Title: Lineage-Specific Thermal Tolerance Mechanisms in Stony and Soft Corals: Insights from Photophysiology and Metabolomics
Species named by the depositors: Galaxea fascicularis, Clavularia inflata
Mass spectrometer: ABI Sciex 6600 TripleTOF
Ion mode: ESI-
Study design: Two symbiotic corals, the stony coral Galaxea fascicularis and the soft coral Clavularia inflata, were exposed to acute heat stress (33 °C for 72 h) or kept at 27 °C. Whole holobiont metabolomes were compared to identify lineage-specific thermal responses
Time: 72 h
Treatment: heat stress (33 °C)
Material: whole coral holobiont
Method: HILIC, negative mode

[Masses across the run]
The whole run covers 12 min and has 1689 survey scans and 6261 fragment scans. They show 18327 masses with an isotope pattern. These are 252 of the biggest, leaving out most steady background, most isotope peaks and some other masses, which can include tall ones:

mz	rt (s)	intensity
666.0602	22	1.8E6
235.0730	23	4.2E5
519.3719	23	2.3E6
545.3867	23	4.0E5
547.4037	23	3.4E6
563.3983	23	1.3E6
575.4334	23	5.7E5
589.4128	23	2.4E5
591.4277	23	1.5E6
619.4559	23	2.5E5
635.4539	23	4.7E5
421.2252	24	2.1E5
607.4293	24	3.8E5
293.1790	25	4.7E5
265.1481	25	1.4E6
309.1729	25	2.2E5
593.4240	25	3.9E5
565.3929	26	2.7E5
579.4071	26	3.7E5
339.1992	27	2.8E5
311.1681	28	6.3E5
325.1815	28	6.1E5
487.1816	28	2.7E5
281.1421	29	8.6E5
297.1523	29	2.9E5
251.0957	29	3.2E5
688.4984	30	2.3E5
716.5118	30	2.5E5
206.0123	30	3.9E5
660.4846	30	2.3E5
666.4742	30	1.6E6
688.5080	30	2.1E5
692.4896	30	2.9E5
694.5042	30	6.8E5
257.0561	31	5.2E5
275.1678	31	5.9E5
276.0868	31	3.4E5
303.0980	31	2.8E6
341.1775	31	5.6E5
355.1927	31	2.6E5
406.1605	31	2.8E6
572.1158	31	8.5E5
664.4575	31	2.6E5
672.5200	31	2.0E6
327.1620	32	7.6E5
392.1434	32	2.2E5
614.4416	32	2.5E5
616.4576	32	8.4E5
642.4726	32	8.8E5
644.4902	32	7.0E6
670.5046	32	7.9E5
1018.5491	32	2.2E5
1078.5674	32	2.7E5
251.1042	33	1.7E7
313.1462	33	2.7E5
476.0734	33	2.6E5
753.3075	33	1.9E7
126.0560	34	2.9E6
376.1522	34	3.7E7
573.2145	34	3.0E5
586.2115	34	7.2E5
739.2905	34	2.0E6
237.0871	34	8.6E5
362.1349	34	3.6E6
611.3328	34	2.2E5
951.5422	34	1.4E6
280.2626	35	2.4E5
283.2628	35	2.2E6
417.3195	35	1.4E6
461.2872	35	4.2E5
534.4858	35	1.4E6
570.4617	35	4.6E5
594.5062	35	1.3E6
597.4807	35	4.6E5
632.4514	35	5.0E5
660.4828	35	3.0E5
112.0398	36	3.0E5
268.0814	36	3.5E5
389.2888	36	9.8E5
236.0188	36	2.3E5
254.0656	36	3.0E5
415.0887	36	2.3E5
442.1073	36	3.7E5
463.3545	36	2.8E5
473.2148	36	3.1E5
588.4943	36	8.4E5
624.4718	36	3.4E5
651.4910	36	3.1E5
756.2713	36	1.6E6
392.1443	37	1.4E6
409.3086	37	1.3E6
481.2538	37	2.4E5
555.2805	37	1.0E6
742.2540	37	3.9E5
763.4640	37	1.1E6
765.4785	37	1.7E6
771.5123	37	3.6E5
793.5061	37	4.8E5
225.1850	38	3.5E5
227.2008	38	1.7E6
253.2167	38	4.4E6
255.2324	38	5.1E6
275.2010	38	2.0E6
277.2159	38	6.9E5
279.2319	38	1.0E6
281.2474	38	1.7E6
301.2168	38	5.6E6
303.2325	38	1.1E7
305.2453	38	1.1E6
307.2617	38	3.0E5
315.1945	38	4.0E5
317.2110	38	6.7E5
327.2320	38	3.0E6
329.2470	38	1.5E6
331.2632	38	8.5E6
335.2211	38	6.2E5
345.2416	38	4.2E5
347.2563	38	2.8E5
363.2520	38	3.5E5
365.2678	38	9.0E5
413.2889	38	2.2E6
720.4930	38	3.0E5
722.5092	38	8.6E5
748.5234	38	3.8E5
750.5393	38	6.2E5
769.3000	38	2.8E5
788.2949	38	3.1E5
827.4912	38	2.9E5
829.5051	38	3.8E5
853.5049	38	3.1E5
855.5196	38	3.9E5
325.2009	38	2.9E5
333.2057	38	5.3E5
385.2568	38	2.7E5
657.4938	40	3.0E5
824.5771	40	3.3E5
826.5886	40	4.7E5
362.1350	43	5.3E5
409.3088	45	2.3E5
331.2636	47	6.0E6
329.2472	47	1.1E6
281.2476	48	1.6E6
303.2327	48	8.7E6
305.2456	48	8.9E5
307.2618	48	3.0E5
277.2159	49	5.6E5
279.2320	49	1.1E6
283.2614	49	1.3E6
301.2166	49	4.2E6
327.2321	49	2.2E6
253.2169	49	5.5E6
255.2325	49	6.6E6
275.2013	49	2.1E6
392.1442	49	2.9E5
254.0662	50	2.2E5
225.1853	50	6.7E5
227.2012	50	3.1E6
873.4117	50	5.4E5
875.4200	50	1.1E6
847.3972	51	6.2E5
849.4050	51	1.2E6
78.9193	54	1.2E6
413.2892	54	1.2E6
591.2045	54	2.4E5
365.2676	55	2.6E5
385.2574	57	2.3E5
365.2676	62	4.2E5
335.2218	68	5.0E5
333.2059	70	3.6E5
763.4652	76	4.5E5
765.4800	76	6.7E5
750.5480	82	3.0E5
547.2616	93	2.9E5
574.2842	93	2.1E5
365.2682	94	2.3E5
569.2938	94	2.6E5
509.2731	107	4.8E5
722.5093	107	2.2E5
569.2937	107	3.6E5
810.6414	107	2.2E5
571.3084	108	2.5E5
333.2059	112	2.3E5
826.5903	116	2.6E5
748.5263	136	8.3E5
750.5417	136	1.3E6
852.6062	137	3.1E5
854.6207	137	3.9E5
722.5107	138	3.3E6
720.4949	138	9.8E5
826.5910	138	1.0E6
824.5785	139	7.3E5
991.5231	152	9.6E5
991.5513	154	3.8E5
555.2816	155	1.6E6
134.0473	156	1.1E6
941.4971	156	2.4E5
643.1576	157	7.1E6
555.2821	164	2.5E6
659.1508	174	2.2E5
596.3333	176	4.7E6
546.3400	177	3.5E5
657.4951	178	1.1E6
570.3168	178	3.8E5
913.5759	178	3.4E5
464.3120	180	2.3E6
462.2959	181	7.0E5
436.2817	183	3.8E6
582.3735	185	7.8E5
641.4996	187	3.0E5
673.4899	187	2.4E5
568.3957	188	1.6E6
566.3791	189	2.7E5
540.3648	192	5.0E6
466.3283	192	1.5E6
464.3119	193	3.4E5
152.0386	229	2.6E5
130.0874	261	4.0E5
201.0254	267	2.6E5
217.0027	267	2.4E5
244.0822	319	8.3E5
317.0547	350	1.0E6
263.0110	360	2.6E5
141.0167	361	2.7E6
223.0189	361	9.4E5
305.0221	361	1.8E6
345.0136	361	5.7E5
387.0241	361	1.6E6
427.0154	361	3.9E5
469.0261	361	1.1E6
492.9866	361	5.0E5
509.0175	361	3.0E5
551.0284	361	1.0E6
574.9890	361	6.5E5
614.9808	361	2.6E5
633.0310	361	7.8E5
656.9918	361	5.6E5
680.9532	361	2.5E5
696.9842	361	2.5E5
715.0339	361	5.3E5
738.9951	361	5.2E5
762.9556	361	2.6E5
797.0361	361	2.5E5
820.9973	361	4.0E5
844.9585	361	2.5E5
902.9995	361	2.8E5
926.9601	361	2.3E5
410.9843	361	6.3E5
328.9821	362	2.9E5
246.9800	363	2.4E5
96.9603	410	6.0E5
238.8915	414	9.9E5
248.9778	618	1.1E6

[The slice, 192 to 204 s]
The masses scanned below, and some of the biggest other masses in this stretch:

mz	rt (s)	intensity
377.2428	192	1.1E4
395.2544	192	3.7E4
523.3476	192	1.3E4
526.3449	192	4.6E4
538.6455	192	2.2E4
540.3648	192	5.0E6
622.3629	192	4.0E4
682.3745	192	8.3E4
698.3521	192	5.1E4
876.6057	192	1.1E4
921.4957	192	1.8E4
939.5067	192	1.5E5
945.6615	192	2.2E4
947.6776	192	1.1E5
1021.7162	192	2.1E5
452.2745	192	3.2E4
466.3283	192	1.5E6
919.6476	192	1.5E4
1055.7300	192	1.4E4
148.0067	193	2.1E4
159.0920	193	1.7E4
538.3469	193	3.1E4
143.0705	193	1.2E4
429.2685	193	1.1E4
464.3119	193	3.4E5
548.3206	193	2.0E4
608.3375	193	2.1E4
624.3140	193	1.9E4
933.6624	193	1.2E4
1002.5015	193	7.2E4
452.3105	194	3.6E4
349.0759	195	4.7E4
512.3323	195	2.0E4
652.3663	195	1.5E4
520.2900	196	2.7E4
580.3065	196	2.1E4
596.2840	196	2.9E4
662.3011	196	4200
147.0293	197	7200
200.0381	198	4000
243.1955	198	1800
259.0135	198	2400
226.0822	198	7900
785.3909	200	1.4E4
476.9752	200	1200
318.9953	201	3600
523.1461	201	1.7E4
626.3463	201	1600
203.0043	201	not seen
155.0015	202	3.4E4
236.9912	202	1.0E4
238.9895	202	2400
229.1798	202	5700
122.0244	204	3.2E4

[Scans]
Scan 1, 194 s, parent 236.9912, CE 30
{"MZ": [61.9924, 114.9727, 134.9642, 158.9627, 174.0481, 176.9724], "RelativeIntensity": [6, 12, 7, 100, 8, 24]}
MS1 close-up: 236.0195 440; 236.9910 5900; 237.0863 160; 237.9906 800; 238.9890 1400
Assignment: Likely inorganic or metal-containing ion. Confidence 0.80.

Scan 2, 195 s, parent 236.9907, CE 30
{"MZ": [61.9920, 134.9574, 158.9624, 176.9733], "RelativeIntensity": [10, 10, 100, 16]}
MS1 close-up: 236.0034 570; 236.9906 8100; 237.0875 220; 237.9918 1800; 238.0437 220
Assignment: Likely inorganic or metal-containing ion. Confidence 0.80.

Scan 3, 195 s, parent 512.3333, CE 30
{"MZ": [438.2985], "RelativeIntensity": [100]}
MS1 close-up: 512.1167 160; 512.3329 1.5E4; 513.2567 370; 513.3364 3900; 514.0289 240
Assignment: Ion formula C24H51NO8P-; adduct and structure open. This ion alone may not settle the call. Confidence 0.94.
Peaks:
  438.2985 C21H45NO6P- (C3H6O2 lost)

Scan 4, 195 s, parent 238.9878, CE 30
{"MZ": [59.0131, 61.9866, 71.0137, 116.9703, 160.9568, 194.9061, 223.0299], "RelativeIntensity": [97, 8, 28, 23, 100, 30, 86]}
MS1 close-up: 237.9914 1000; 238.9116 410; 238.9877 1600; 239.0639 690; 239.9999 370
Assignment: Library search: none. No confident formula. Low-mass fragments fit 71.0137 C3H3O2-, 59.0131 C2H3O2-.

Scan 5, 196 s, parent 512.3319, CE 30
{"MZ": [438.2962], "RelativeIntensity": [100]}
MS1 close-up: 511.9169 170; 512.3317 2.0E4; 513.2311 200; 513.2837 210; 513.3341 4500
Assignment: Best ion formula, uncertain: C24H51NO8P-. This ion alone may not settle the call. Confidence 0.77.
Peaks:
  438.2962 C21H45NO6P- (C3H6O2 lost)

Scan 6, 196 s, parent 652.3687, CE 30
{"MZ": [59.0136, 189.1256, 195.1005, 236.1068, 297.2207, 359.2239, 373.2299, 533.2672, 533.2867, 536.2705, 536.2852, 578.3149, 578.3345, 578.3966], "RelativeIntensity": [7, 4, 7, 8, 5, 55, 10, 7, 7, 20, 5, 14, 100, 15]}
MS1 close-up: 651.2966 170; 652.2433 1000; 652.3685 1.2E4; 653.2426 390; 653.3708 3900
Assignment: Best ion formula, uncertain: C34H54NO11-. Confidence 0.57.
Peaks:
  578.3345 C31H48NO9- (C3H6O2 lost)
  536.2852 C28H42NO9-
  533.2867 C33H41O6-
  359.2239 C22H31O4-
  297.2207 C21H29O-
  236.1068 C16H14NO-
  59.0136 C2H3O2-

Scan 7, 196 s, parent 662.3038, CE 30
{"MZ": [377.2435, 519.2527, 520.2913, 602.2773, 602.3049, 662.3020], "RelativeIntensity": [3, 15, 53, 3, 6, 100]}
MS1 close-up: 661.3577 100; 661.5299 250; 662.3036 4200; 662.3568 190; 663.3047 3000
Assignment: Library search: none. Tentative formulas, best first: C30H48NO15-, score 0.20.

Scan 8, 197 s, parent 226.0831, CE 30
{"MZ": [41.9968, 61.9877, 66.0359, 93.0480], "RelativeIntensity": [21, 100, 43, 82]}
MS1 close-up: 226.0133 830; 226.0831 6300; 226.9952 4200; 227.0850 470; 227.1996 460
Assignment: Ion formula C9H12N3O4-; adduct and structure open. A better scan would help confirm this.

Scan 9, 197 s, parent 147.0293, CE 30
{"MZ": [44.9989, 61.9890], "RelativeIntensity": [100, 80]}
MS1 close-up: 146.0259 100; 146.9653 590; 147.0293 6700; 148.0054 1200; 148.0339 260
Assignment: Best ion formula, uncertain: C5H7O5-. Confidence 0.62.
Peaks:
  44.9989 CHO2-

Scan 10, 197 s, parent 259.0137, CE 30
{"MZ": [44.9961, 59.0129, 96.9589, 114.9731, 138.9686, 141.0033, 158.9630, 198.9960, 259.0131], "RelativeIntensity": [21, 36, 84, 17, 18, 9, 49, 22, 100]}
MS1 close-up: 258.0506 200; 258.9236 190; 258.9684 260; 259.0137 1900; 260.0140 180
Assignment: Ion formula C6H11O9S-; adduct and structure open. A better scan would help confirm this. Confidence 0.93.
Peaks:
  259.0131 precursor
  96.9589 HO4S-
  59.0129 C2H3O2-

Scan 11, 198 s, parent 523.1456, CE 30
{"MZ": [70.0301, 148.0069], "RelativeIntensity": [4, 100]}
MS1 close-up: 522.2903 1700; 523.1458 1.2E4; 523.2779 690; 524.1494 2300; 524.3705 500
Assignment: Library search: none. No confident formula.

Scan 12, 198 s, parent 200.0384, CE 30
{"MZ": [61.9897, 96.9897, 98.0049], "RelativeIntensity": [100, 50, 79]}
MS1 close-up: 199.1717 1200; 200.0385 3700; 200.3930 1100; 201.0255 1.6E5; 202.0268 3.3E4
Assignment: Best ion formula, uncertain: C8H10NO3S-. A better scan would help confirm this.

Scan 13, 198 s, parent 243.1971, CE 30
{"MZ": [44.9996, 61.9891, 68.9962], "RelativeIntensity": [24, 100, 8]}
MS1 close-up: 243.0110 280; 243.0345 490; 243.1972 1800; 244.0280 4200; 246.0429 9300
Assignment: Ion formula C14H27O3-; adduct and structure open. A better scan would help confirm this. Much of the strong signal is not assigned to this ion.

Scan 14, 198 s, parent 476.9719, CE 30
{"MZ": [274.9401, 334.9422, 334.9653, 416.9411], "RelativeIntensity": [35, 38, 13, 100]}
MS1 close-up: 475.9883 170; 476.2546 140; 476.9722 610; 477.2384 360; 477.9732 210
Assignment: Likely inorganic or metal-containing ion. Confidence 0.80. The spectrum may be mixed.

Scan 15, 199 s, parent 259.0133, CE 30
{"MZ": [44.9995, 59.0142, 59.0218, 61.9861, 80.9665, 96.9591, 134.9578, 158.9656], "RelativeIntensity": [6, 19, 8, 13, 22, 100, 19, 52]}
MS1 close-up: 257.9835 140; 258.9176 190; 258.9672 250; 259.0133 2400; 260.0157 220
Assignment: Ion formula C6H11O9S-; adduct and structure open. A better scan would help confirm this. Confidence 0.96.
Peaks:
  96.9591 HO4S-
  59.0142 C2H3O2-

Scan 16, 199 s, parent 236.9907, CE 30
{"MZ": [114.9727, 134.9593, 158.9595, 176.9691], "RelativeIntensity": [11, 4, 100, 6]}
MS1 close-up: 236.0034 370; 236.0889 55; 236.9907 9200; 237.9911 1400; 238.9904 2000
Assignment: Likely inorganic or metal-containing ion. Confidence 0.80.

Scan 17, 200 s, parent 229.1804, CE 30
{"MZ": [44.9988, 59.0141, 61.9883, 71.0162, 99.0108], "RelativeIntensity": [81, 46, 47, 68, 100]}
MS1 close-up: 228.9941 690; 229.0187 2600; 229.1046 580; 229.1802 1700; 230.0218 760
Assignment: Best ion formula, uncertain: C13H25O3-. Much of the strong signal is not assigned to this ion. The spectrum may be mixed.

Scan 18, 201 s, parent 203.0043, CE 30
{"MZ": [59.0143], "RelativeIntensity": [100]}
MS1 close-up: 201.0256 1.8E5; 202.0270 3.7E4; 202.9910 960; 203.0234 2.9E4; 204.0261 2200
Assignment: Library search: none. Tentative formulas, best first: C4H11O5S2-, score 0.25. Low-mass fragments fit 59.0143 C2H3O2-.

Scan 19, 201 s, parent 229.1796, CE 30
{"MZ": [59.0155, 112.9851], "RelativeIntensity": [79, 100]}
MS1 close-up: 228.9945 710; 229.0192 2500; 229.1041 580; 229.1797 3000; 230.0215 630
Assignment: Best ion formula, uncertain: C13H25O3-. A better scan would help confirm this. Much of the strong signal is not assigned to this ion. The spectrum may be mixed.

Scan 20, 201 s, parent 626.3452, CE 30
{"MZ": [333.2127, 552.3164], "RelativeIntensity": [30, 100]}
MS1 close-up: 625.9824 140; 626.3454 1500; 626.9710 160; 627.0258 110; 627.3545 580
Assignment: Best ion formula, uncertain: C29H53O14-. What was isolated is the M+1 isotope of that ion. Confidence 0.66.

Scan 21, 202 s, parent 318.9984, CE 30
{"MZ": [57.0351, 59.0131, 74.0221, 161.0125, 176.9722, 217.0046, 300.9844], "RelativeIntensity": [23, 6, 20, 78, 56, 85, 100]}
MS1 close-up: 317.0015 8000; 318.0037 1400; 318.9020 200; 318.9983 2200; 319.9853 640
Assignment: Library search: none. No confident formula. Low-mass fragments fit 59.0131 C2H3O2-, 57.0351 C3H5O-.

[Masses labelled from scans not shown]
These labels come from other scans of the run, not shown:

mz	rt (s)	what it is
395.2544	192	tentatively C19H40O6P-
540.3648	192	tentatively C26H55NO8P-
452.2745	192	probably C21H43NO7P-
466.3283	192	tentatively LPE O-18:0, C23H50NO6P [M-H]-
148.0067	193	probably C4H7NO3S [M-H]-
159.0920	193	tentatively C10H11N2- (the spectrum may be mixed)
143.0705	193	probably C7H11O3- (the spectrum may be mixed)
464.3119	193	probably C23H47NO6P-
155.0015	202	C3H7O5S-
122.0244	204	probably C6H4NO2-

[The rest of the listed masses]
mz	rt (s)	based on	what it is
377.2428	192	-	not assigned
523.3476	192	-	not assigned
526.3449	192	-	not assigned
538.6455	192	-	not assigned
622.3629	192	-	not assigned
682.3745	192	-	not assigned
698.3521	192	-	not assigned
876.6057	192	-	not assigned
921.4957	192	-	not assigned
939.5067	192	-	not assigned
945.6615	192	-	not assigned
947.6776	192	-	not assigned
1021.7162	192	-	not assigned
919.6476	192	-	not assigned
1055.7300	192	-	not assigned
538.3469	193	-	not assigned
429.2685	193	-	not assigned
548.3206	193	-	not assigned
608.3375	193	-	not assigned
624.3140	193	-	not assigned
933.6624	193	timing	probably [2M-H]- of the molecule that gives 466.3283 (tentatively LPE O-18:0)
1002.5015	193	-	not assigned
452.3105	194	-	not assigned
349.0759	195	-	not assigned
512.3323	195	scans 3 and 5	probably C24H51NO8P-
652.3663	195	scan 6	tentatively C34H54NO11-
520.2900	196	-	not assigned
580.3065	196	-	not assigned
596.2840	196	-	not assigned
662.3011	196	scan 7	not assigned
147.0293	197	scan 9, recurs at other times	tentatively C5H7O5- (perhaps background, or a peak's tail)
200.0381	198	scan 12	tentatively C8H10NO3S-
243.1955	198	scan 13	probably C14H27O3- (the spectrum may be mixed)
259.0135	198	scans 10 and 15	probably C6H11O9S-
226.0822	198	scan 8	probably C9H12N3O4-
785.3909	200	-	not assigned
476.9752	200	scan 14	probably an inorganic or metal-containing ion
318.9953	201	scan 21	not assigned
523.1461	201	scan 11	not assigned
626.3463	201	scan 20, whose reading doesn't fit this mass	not assigned
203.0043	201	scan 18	not assigned
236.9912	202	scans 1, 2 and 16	probably an inorganic or metal-containing ion
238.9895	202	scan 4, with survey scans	probably an isotope peak of 236.9912
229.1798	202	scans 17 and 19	tentatively C13H25O3- (the spectrum may be mixed)

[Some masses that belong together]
- At 192 s, 2 masses probably come from one molecule, tentatively LPE O-18:0 (C23H50NO6P): 466.3283 [M-H]- and 933.6624 [2M-H]-.